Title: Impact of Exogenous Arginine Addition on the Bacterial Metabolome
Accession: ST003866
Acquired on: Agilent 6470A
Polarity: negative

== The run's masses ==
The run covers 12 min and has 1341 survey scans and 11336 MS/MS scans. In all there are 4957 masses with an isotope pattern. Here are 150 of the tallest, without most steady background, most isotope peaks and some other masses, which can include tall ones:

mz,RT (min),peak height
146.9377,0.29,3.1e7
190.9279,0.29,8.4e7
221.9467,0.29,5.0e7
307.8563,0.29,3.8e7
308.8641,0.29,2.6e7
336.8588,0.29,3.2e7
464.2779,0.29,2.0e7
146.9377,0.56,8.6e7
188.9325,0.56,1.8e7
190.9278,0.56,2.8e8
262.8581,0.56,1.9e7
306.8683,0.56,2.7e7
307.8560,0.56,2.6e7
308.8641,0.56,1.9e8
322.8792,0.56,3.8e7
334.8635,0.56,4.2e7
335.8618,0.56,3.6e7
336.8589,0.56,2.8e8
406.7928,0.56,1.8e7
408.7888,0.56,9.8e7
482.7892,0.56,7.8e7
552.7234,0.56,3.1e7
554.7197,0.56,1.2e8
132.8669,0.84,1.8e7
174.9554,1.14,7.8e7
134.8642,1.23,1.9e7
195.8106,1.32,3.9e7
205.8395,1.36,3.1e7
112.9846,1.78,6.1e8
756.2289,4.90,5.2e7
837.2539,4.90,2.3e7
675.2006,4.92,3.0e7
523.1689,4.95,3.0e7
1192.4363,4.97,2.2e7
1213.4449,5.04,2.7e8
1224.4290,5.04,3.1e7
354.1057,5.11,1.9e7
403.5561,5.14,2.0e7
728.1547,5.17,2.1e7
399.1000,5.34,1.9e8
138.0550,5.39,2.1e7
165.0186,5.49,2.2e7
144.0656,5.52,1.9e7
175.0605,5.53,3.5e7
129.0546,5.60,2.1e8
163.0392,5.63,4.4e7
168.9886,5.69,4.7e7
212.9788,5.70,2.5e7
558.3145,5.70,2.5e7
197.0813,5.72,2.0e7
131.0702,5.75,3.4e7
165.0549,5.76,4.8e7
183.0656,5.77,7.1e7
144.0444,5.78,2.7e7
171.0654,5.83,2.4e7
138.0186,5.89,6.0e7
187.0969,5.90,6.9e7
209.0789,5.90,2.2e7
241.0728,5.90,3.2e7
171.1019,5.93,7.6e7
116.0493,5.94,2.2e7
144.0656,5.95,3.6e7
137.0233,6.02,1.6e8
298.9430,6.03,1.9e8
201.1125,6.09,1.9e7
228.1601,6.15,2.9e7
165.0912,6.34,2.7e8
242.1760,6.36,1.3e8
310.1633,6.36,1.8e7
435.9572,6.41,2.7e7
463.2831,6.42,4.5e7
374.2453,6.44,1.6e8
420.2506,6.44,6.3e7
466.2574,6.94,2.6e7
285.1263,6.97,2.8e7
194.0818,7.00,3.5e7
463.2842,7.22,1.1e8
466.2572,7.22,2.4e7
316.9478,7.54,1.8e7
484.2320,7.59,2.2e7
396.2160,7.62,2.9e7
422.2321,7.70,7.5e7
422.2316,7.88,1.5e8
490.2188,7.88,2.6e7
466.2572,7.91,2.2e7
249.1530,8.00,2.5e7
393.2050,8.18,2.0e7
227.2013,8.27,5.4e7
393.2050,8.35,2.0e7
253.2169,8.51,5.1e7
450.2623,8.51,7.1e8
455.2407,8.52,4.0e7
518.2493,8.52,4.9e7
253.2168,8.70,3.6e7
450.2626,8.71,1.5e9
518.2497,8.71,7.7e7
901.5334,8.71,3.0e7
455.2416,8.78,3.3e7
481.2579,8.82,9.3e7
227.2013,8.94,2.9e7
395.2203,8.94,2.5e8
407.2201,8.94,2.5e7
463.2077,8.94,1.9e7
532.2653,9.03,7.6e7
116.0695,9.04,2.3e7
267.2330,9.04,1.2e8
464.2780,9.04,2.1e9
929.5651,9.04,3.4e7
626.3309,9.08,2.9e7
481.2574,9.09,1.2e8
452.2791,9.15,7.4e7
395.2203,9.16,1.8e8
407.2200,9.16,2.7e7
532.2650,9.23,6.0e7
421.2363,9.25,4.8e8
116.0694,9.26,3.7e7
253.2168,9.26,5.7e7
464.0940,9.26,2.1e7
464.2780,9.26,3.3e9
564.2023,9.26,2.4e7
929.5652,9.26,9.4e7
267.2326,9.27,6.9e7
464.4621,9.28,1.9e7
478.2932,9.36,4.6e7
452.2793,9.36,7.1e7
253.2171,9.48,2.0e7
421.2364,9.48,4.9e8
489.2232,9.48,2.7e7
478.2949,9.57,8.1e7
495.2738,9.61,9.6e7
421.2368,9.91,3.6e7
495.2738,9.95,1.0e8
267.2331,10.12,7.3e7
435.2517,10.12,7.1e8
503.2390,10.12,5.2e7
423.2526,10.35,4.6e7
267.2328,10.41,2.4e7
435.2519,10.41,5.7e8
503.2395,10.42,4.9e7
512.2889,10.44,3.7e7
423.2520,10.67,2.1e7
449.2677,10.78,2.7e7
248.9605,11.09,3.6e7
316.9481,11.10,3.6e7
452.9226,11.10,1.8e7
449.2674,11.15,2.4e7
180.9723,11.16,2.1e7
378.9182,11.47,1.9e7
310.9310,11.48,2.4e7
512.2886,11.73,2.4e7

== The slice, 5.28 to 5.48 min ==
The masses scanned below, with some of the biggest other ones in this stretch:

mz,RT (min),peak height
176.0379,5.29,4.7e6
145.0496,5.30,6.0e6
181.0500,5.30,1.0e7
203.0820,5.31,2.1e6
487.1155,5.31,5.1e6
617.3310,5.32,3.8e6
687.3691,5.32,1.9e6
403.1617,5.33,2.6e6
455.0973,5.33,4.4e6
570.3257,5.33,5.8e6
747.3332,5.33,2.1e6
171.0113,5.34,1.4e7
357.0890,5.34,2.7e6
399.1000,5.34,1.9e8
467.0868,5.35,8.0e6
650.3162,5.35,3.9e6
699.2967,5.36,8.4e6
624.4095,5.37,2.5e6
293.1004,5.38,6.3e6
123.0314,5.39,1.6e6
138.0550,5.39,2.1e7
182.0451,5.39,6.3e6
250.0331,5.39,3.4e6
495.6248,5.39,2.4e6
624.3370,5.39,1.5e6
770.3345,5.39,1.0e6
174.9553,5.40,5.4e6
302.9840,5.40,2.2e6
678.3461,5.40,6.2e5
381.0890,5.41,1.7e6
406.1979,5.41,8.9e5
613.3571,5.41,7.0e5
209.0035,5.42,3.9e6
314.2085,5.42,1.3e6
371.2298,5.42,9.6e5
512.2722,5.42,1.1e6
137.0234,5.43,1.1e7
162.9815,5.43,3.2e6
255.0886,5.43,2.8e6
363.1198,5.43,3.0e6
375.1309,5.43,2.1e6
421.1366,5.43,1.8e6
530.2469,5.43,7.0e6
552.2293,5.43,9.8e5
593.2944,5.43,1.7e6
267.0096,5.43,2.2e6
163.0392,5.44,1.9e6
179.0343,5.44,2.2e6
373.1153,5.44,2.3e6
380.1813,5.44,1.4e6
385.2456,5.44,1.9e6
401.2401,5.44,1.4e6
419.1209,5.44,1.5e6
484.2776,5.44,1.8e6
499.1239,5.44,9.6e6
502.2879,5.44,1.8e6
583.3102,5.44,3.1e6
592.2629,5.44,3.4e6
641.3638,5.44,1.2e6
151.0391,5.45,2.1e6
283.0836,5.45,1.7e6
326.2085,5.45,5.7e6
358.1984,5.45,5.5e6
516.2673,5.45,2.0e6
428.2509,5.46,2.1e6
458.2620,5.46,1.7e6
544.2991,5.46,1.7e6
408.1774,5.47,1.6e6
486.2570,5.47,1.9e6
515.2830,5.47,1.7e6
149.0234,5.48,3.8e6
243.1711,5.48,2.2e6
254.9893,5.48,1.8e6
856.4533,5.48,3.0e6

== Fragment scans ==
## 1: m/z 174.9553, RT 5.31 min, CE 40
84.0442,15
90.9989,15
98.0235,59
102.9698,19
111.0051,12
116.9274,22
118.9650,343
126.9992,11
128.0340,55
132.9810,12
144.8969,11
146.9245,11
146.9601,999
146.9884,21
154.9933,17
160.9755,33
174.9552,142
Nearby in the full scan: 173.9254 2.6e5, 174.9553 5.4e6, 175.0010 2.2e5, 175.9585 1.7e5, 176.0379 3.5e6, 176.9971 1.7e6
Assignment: Likely inorganic or metal-containing ion.

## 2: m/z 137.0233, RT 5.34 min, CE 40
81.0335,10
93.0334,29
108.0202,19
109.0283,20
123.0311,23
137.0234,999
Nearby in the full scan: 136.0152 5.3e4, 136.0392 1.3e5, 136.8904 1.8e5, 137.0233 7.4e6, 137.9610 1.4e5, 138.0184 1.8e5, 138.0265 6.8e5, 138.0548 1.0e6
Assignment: Likely formula C7H6O3 ([M-H]-, ion C7H5O3-).
Chance of each structure for C7H6O3 [M-H]-:
- 3,4-Dihydroxybenzaldehyde, O=Cc1ccc(O)c(O)c1, p=13%
- 2,5-Dihydroxybenzaldehyde, O=Cc1cc(O)ccc1O, p=13%
- 2,3-Dihydroxybenzaldehyde, O=Cc1cccc(O)c1O, p=13%
- not listed, p=61%
Annotated peaks:
- 137.0234: C7H5O3- precursor
- 109.0283: C6H5O2- (CO lost)
- 93.0334: C6H5O- (CO2 lost)
- 81.0335: C5H5O- (C2O2 lost)

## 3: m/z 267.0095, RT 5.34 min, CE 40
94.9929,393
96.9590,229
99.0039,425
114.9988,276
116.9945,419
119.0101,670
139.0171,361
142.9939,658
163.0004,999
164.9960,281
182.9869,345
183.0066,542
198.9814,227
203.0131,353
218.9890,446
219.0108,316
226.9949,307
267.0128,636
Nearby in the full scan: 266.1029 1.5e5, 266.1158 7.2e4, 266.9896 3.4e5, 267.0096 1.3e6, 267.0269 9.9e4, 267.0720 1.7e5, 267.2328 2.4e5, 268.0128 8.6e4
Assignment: Tentative composition C7H5F6O4-.
Annotated peaks:
- 218.9890: C6HF6O2- (CH4O2 lost)
- 203.0131: C6H4F5O2- (CHFO2 lost)
- 119.0101: C5H2F3-
- 116.9945: C5F3-
- 99.0039: C5HF2-

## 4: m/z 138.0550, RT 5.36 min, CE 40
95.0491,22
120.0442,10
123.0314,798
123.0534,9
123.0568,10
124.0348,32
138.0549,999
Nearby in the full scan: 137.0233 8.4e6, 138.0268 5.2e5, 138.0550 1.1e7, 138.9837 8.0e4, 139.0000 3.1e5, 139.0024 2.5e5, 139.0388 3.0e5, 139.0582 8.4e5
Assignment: The ion is C7H8NO2-.

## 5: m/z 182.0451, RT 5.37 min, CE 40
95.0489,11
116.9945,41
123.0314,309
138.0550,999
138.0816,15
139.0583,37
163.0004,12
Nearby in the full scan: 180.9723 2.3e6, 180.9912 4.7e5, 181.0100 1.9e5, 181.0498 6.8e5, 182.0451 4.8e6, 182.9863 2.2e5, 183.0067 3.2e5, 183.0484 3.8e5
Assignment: Likely formula C8H9NO4 ([M-H]-, ion C8H8NO4-).
Annotated peaks:
- 138.0550: C7H8NO2- (CO2 lost)

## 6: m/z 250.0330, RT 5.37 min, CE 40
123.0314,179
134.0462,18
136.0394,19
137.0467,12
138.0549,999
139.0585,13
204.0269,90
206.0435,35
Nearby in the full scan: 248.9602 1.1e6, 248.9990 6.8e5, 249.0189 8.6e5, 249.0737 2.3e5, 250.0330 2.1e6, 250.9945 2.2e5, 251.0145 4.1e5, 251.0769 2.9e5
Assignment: Appears at about the same time as scan 5, and together they fit one molecule, C8H9NO4, as [M-H]- there and [M-H+HCOONa]- here. So this ion is probably C9H9NNaO6-.
Annotated peaks:
- 204.0269: C8H7NNaO4- (CH2O2 lost)
- 138.0549: C7H8NO2-

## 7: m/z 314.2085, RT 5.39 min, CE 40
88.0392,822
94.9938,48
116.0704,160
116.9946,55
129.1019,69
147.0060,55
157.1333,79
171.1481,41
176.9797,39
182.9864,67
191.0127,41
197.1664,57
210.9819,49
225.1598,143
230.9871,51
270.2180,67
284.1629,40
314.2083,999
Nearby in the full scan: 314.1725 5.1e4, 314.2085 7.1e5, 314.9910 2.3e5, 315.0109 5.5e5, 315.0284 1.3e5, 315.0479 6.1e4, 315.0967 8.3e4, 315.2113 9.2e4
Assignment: Likely formula C15H29N3O4 ([M-H]-, ion C15H28N3O4-).
Chance of each structure for C15H29N3O4 [M-H]-:
- Leu-Leu-Ala, CC(C)CC(N)C(=O)NC(CC(C)C)C(=O)NC(C)C(=O)O, p=13%
- Ile-Leu-Ala, CCC(C)C(N)C(=O)NC(CC(C)C)C(=O)NC(C)C(=O)O, p=3%
- not listed, p=84%
Annotated peaks:
- 314.2083: C15H28N3O4- precursor
- 270.2180: C14H28N3O2- (CO2 lost)
- 225.1598: C12H21N2O2- (C3H7NO2 lost)
- 197.1664: C11H21N2O-
- 171.1481: C9H19N2O-
- 157.1333: C8H17N2O-
- 129.1019: C6H13N2O-
- 116.9946: C2HN2O4-
- 116.0704: C5H10NO2-
- 88.0392: C3H6NO2-

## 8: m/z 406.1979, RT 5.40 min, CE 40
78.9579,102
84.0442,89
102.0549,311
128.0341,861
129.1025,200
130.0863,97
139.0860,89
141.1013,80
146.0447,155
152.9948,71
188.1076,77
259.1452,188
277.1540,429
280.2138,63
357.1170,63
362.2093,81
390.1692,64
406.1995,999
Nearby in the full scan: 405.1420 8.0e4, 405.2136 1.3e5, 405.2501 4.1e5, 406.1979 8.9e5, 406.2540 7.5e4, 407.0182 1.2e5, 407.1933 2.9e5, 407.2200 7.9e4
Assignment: The ion is C20H28N3O6-.
Annotated peaks:
- 406.1995: C20H28N3O6- precursor
- 362.2093: C19H28N3O4- (CO2 lost)
- 277.1540: C15H21N2O3-
- 259.1452: C15H19N2O2-
- 188.1076: C12H14NO-
- 146.0447: C5H8NO4-
- 141.1013: C7H13N2O-
- 139.0860: C7H11N2O-
- 130.0863: C6H12NO2-
- 129.1025: C6H13N2O-
- 128.0341: C5H6NO3-
- 102.0549: C4H8NO2-
- 84.0442: C4H6NO-

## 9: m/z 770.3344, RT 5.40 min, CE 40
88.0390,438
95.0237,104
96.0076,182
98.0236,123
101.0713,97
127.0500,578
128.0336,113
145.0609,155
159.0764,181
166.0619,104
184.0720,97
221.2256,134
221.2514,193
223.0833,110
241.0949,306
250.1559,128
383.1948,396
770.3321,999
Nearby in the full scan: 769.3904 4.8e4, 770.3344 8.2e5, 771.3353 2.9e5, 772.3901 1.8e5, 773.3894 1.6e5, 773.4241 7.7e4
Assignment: Unknown.

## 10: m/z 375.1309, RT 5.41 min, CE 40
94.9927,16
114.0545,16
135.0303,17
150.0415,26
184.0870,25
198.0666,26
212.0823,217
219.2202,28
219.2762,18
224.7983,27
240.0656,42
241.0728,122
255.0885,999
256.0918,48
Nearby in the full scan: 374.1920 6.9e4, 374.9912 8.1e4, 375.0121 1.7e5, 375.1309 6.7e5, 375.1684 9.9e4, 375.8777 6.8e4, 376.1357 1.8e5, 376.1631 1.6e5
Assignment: [M-H]-, C17H20N4O6, C(O)C(O)C(O)C(O)Cn1c2nc(=O)[nH]c(=O)c-2nc2cc(C)c(C)cc21, Riboflavin [level 2]. Belongs to Organoheterocyclic compounds > Pteridines and derivatives.
Annotated peaks:
- 255.0885: C13H11N4O2- from *Cn1c2nc(=O)[nH]c(=O)c-2nc2cc(C)c(C)cc21
- 240.0656: C14H10NO3-
- 212.0823: C12H10N3O-
- 184.0870: C11H10N3-

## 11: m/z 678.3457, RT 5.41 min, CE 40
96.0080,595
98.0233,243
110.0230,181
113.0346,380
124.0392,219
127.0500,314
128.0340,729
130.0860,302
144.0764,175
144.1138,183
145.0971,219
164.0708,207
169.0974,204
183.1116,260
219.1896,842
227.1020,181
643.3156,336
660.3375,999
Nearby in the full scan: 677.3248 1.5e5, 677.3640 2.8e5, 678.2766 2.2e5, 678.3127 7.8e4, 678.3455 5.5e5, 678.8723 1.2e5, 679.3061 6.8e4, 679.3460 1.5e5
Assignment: Tentative formulas, best first: C39H47F3N3O4-, score 0.50.

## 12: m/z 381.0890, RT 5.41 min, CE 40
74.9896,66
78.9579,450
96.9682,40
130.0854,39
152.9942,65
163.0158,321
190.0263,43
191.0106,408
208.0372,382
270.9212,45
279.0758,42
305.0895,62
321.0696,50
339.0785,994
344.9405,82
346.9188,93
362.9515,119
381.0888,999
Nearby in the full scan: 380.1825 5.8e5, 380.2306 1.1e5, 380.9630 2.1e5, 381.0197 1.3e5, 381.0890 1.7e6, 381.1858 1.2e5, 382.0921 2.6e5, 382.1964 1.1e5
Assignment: [M-H]- of C13H23N2O7PS; a weak lead is CC(=O)SCCNC(=O)CCNC(=O)C1OP(=O)(O)OCC1(C)C or something close to it.
Chance of each structure for C13H23N2O7PS [M-H]-:
- CC(=O)SCCNC(=O)CCNC(=O)C1OP(=O)(O)OCC1(C)C, p=40%
- not listed, p=60%
Annotated peaks:
- 381.0888: C13H22N2O7PS- precursor
- 339.0785: C11H20N2O6PS- (C2H2O lost)
- 190.0263: C6H9NO4P-
- 96.9682: H2O4P-
- 78.9579: O3P-
- 74.9896: C2H3OS-

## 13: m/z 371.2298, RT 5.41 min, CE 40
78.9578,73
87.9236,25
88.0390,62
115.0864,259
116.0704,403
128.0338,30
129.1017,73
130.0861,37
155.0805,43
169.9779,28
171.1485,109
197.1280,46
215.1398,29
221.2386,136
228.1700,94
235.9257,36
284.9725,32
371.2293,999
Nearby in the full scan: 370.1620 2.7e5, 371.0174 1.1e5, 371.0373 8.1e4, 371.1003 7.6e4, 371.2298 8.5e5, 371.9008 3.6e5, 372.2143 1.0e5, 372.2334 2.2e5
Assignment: Likely formula C17H32N4O5 ([M-H]-, ion C17H31N4O5-).
Chance of each structure for C17H32N4O5 [M-H]-:
- CC(C)C(N)C(=O)NCC(=O)NC(C(=O)NC(C(=O)O)C(C)C)C(C)C (in silico), p=11%
- not listed, p=89%
Annotated peaks:
- 371.2293: C17H31N4O5- precursor
- 228.1700: C11H22N3O2-
- 215.1398: C10H19N2O3-
- 197.1280: C10H17N2O2-
- 171.1485: C9H19N2O-
- 155.0805: C7H11N2O2-
- 130.0861: C6H12NO2-
- 129.1017: C6H13N2O-
- 128.0338: C5H6NO3-
- 116.0704: C5H10NO2-
- 115.0864: C5H11N2O-
- 88.0390: C3H6NO2-

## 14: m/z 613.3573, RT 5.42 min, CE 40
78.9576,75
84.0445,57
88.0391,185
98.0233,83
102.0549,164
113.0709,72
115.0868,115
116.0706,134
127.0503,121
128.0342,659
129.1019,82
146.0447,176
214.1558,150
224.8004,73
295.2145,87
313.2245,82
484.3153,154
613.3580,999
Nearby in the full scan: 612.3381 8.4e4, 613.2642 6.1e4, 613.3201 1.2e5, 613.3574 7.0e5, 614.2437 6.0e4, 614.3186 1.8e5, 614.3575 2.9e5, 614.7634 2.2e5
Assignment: Neutral losses: C5H7NO3 to 484.3153.

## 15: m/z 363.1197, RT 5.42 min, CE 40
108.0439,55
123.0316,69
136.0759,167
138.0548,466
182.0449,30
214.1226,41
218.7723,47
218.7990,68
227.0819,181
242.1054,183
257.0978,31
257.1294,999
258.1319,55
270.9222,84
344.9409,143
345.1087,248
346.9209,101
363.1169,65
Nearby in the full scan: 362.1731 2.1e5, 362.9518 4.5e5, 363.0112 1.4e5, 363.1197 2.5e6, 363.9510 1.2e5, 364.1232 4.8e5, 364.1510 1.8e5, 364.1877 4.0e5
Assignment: Tentative composition C17H19N2O7-.
Annotated peaks:
- 363.1169: C17H19N2O7- precursor
- 345.1087: C17H17N2O6- (H2O lost)
- 257.1294: C15H17N2O2-
- 227.0819: C13H11N2O2-
- 214.1226: C14H16NO-
- 138.0548: C7H8NO2-
- 136.0759: C8H10NO-
- 108.0439: C6H6NO-

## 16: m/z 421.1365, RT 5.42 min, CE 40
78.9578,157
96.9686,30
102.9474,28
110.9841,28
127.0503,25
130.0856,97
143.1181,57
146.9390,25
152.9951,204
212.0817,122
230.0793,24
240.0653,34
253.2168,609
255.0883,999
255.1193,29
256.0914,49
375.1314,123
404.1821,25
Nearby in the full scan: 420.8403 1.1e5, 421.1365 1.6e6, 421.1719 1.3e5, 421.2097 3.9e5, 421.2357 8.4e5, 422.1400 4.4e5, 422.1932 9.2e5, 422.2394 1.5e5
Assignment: Elutes with scan 10, and the two masses fit one molecule, C17H20N4O6, as [M-H]- there and [M+HCOO]- here. The ion is then C18H21N4O8-.
Annotated peaks:
- 375.1314: C17H19N4O6- (CH2O2 lost)
- 212.0817: C12H10N3O-
- 143.1181: C7H15N2O-
- 130.0856: C6H12NO2-

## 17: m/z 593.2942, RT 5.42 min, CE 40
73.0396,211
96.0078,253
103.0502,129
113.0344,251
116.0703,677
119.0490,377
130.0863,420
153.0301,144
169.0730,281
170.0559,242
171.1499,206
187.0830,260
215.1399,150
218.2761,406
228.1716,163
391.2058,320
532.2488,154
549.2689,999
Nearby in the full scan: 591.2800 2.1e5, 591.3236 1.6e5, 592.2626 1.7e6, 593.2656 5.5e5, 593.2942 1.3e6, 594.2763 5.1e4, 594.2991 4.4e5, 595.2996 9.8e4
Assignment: Not annotated.

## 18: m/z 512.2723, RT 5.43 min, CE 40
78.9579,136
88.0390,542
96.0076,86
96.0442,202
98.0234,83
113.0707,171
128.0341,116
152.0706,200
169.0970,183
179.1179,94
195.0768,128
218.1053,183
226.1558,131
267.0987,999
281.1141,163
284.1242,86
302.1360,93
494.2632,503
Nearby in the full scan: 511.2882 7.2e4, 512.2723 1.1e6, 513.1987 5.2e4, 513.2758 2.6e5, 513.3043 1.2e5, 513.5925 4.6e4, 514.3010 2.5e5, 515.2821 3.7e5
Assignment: Tentative formulas, best first: C28H38N3O6-, score 0.13.

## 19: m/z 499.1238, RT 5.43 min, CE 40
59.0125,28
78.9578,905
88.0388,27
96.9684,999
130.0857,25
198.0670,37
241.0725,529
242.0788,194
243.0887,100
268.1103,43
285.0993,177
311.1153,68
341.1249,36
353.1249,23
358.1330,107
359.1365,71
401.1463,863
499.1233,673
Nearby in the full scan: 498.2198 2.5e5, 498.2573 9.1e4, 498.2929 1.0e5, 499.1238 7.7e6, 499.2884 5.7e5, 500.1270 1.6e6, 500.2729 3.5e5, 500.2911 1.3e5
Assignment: Tentative composition C19H24N4O10P-.
Annotated peaks:
- 499.1233: C19H24N4O10P- precursor
- 401.1463: C19H21N4O6- (H3PO4 lost)
- 358.1330: C18H21N3O3P-
- 268.1103: C13H19NO3P-
- 96.9684: H2O4P-
- 78.9578: O3P-

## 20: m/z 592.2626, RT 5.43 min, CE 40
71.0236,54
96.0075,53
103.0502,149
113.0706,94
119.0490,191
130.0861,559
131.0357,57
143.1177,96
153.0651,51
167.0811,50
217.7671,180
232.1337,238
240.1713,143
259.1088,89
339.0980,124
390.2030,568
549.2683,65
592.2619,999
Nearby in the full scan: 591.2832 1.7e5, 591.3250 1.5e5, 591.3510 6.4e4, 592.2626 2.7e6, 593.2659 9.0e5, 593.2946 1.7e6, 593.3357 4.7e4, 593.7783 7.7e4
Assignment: Likely formula C27H39N5O10 ([M-H]-, ion C27H38N5O10-).
Annotated peaks:
- 592.2619: C27H38N5O10- precursor
- 339.0980: C18H15N2O5-
- 240.1713: C12H22N3O2-
- 232.1337: C14H18NO2-
- 167.0811: C8H11N2O2-
- 153.0651: C7H9N2O2-
- 143.1177: C7H15N2O-
- 130.0861: C6H12NO2-
- 119.0490: C8H7O-
- 113.0706: C5H9N2O-
- 103.0502: C3H7N2O2-
- 96.0075: C4H2NO2-
- 71.0236: C2H3N2O-

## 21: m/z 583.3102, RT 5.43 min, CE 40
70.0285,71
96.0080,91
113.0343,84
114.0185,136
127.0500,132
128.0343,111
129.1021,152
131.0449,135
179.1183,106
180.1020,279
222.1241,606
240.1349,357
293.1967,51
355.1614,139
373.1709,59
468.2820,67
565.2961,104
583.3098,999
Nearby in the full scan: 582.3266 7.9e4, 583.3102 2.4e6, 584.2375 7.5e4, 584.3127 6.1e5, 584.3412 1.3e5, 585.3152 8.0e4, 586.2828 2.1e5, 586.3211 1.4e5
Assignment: Neutral losses: H2O to 565.2961. Tentative formulas, best first: C25H47N2O13-, score 0.20; C31H43N4O7-, score 0.19.

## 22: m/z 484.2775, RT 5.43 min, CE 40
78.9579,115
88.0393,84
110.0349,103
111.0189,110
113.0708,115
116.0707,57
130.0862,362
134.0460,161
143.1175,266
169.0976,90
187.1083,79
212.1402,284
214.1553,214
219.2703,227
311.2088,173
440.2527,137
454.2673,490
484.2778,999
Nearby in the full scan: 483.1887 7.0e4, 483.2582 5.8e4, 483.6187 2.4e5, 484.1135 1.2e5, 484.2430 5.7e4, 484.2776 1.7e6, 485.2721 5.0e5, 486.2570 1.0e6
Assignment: Tentative composition C22H38N5O7-. This ion alone may not settle the call.
Annotated peaks:
- 484.2778: C22H38N5O7- precursor
- 454.2673: C21H36N5O6- (CH2O lost)
- 440.2527: C20H34N5O6- (C2H4O lost)
- 214.1553: C10H20N3O2-
- 212.1402: C10H18N3O2-
- 187.1083: C8H15N2O3-
- 169.0976: C8H13N2O2-
- 143.1175: C7H15N2O-
- 130.0862: C6H12NO2-
- 116.0707: C5H10NO2-
- 113.0708: C5H9N2O-
- 111.0189: C4H3N2O2-
- 110.0349: C4H4N3O-
- 88.0393: C3H6NO2-

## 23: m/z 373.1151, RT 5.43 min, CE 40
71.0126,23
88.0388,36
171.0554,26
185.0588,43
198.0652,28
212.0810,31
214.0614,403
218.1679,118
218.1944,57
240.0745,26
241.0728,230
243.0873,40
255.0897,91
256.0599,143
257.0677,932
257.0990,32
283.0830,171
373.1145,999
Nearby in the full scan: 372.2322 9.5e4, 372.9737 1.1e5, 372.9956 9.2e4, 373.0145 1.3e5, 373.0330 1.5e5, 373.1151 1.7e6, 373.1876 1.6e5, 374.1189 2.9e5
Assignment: Likely formula C17H18N4O6 ([M-H]-, ion C17H17N4O6-).
Annotated peaks:
- 373.1145: C17H17N4O6- precursor
- 283.0830: C14H11N4O3- (C3H6O3 lost)
- 257.0677: C12H9N4O3-
- 256.0599: C14H10NO4-
- 255.0897: C13H11N4O2-
- 214.0614: C11H8N3O2-
- 185.0588: C12H9O2-

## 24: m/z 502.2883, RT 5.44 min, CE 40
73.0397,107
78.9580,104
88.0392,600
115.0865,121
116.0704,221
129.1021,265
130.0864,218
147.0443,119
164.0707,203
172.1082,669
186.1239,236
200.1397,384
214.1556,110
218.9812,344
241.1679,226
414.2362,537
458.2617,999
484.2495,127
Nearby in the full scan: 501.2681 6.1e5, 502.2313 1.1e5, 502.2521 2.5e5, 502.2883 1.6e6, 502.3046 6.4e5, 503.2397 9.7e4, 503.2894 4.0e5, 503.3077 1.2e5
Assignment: Tentative composition C22H40N5O8-.
Annotated peaks:
- 458.2617: C20H36N5O7- (C2H4O lost)
- 414.2362: C18H32N5O6- (C4H8O2 lost)
- 214.1556: C10H20N3O2-
- 200.1397: C9H18N3O2-
- 186.1239: C8H16N3O2-
- 172.1082: C7H14N3O2-
- 164.0707: C9H10NO2-
- 147.0443: C9H7O2-
- 130.0864: C6H12NO2-
- 129.1021: C6H13N2O-
- 116.0704: C5H10NO2-
- 115.0865: C5H11N2O-
- 88.0392: C3H6NO2-
- 73.0397: C2H5N2O-

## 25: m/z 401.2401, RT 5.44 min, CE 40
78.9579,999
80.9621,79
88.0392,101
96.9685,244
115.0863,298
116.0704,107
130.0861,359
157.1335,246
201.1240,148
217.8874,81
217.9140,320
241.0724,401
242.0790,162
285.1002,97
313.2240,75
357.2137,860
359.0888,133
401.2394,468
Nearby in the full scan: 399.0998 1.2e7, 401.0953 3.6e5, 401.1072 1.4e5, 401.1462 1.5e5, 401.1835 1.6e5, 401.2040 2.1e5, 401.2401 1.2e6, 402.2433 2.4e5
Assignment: Likely formula C18H34N4O6 ([M-H]-, ion C18H33N4O6-). The spectrum may be mixed.
Annotated peaks:
- 401.2394: C18H33N4O6- precursor
- 357.2137: C16H29N4O5- (C2H4O lost)
- 313.2240: C15H29N4O3- (C3H4O3 lost)
- 241.0724: C11H13O6-
- 201.1240: C9H17N2O3-
- 157.1335: C8H17N2O-
- 130.0861: C6H12NO2-
- 116.0704: C5H10NO2-
- 115.0863: C5H11N2O-
- 88.0392: C3H6NO2-

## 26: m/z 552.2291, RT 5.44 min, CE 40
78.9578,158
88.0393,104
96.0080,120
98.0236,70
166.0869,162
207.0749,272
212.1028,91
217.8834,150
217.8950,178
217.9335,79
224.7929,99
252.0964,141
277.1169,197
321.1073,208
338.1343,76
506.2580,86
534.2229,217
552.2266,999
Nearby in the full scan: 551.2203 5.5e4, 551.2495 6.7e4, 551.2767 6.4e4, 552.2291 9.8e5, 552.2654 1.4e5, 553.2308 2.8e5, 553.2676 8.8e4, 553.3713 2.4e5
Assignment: No annotation.

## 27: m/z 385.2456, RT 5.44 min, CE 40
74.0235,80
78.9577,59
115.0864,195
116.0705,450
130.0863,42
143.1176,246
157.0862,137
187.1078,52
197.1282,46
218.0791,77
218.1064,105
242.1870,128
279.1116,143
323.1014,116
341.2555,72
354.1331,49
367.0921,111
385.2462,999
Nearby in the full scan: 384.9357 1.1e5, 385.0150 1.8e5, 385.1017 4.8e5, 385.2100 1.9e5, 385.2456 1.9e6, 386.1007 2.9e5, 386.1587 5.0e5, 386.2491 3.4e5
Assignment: Likely formula C18H34N4O5 ([M-H]-, ion C18H33N4O5-). Class: Polypeptides.
Annotated peaks:
- 385.2462: C18H33N4O5- precursor
- 341.2555: C17H33N4O3- (CO2 lost)
- 242.1870: C12H24N3O2-
- 218.0791: C7H12N3O5-
- 197.1282: C10H17N2O2-
- 187.1078: C8H15N2O3-
- 157.0862: C8H13O3-
- 143.1176: C7H15N2O-
- 130.0863: C6H12NO2-
- 116.0705: C5H10NO2-
- 115.0864: C5H11N2O-
- 74.0235: C2H4NO2-

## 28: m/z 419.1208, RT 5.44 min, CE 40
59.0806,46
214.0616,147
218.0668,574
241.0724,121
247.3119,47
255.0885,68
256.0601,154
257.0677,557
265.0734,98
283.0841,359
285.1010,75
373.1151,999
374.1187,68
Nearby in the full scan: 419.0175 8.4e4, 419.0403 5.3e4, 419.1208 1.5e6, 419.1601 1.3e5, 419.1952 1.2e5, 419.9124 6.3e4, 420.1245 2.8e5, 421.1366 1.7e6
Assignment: Appears at about the same time as scan 23, and together they fit one molecule, C17H18N4O6, as [M-H]- there and [M+HCOO]- here. That would make the ion C18H19N4O8-.
Annotated peaks:
- 373.1151: C17H17N4O6- (CH2O2 lost)
- 283.0841: C14H11N4O3-
- 265.0734: C14H9N4O2-
- 257.0677: C12H9N4O3-
- 256.0601: C14H10NO4-
- 255.0885: C13H11N4O2-
- 218.0668: C8H12NO6-
- 214.0616: C11H8N3O2-

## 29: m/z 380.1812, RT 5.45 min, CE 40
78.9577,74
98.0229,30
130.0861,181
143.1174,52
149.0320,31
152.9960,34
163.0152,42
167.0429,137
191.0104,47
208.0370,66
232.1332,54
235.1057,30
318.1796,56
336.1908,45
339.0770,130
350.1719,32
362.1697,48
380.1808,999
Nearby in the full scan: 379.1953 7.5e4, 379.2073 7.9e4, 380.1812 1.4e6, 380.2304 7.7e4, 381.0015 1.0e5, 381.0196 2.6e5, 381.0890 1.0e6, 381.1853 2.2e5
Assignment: The ion is C16H27N3NaO6-. This ion alone may not settle the call.
Annotated peaks:
- 380.1808: C16H27N3NaO6- precursor
- 362.1697: C16H25N3NaO5- (H2O lost)
- 336.1908: C15H27N3NaO4- (CO2 lost)
- 318.1796: C15H25N3NaO3- (CH2O3 lost)
- 232.1332: C14H18NO2-
- 167.0429: C5H8N2NaO3-
- 149.0320: C5H6N2NaO2-
- 143.1174: C7H15N2O-
- 130.0861: C6H12NO2-

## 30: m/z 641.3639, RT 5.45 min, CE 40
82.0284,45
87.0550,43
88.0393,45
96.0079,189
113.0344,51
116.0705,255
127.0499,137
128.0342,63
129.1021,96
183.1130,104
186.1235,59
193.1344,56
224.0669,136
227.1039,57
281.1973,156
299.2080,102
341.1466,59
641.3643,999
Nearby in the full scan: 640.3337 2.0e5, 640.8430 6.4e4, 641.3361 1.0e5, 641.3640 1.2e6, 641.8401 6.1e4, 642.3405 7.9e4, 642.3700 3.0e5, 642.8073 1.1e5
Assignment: Unknown.

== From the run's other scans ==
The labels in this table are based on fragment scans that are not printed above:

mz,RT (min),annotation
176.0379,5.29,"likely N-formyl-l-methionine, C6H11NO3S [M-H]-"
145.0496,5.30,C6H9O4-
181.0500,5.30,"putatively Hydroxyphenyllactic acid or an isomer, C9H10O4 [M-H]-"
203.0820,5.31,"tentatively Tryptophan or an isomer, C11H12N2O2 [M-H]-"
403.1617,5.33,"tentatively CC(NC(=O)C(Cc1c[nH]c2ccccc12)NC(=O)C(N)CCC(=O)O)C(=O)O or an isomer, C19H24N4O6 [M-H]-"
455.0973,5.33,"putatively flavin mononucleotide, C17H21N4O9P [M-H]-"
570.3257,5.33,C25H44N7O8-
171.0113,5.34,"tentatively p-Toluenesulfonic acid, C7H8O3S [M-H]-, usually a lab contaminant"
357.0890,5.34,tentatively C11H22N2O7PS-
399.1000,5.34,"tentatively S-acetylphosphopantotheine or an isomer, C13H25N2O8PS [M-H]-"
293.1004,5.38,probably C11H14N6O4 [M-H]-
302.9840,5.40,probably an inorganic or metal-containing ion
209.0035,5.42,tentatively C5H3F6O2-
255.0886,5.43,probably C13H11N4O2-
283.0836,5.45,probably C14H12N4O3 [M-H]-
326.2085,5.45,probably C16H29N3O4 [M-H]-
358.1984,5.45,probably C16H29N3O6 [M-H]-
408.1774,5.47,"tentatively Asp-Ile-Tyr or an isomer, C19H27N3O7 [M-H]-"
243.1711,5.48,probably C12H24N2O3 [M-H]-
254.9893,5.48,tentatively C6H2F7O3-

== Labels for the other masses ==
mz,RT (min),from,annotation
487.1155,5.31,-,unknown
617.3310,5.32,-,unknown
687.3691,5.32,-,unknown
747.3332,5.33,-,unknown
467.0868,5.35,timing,probably [M-H+HCOONa]- of the molecule that gives 399.1000 (tentatively S-acetylphosphopantotheine or an isomer)
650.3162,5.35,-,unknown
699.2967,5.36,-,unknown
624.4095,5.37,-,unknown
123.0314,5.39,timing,probably an in-source fragment of the molecule that gives 182.0451 (C8H9NO4)
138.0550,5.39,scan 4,C7H8NO2-
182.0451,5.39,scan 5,probably C8H9NO4 [M-H]-
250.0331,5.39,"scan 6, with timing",probably [M-H+HCOONa]- of the molecule that gives 182.0451 (C8H9NO4)
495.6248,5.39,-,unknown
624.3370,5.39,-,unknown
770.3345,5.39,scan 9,unknown
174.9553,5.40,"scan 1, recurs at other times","probably an inorganic or metal-containing ion (perhaps background, or a peak's tail)"
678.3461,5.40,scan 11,unknown
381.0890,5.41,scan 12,"tentatively CC(=O)SCCNC(=O)CCNC(=O)C1OP(=O)(O)OCC1(C)C or an isomer, C13H23N2O7PS [M-H]-"
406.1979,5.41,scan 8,C20H28N3O6-
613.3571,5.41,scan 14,unknown
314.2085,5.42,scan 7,probably C15H29N3O4 [M-H]-
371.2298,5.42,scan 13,probably C17H32N4O5 [M-H]-
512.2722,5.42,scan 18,unknown
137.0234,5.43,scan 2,probably C7H6O3 [M-H]-
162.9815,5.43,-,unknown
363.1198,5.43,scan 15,tentatively C17H19N2O7-
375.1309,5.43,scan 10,"putatively Riboflavin, C17H20N4O6 [M-H]-"
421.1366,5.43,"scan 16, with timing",probably [M+HCOO]- of the molecule that gives 375.1309 (putatively Riboflavin)
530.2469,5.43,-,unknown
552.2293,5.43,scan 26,unknown
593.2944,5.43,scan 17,unknown
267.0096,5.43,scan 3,tentatively C7H5F6O4-
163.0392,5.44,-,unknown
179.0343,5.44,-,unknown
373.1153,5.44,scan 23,probably C17H18N4O6 [M-H]-
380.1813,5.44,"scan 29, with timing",probably [M+Na-2H]- of the molecule that gives 358.1984 (C16H29N3O6)
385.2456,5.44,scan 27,probably C18H34N4O5 [M-H]-
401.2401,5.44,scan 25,probably C18H34N4O6 [M-H]- (the spectrum may be mixed)
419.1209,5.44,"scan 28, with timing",probably [M+HCOO]- of the molecule that gives 373.1153 (C17H18N4O6)
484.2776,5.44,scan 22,tentatively C22H38N5O7-
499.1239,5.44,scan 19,tentatively C19H24N4O10P-
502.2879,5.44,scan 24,tentatively C22H40N5O8-
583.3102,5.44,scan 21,unknown
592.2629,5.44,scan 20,probably C27H39N5O10 [M-H]-
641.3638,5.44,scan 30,unknown
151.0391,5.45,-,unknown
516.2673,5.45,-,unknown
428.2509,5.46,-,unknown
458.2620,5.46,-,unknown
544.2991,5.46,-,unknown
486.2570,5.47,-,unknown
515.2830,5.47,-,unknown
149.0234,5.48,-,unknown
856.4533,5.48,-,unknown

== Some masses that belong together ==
- At 5.34 min, 2 masses probably come from one molecule, tentatively S-acetylphosphopantotheine or an isomer (C13H25N2O8PS): 399.1000 [M-H]- and 467.0868 [M-H+HCOONa]-.
- At 5.39 min, 3 masses probably come from one molecule, C8H9NO4: 182.0451 [M-H]-, 250.0331 [M-H+HCOONa]- and 123.0314 fragment.
- At 5.43 min, 2 masses probably come from one molecule, putatively Riboflavin (C17H20N4O6): 375.1309 [M-H]- and 421.1366 [M+HCOO]-.
- At 5.44 min, 2 masses probably come from one molecule, C17H18N4O6: 373.1153 [M-H]- and 419.1209 [M+HCOO]-.
- At 5.45 min, 2 masses probably come from one molecule, C16H29N3O6: 358.1984 [M-H]- and 380.1813 [M+Na-2H]-.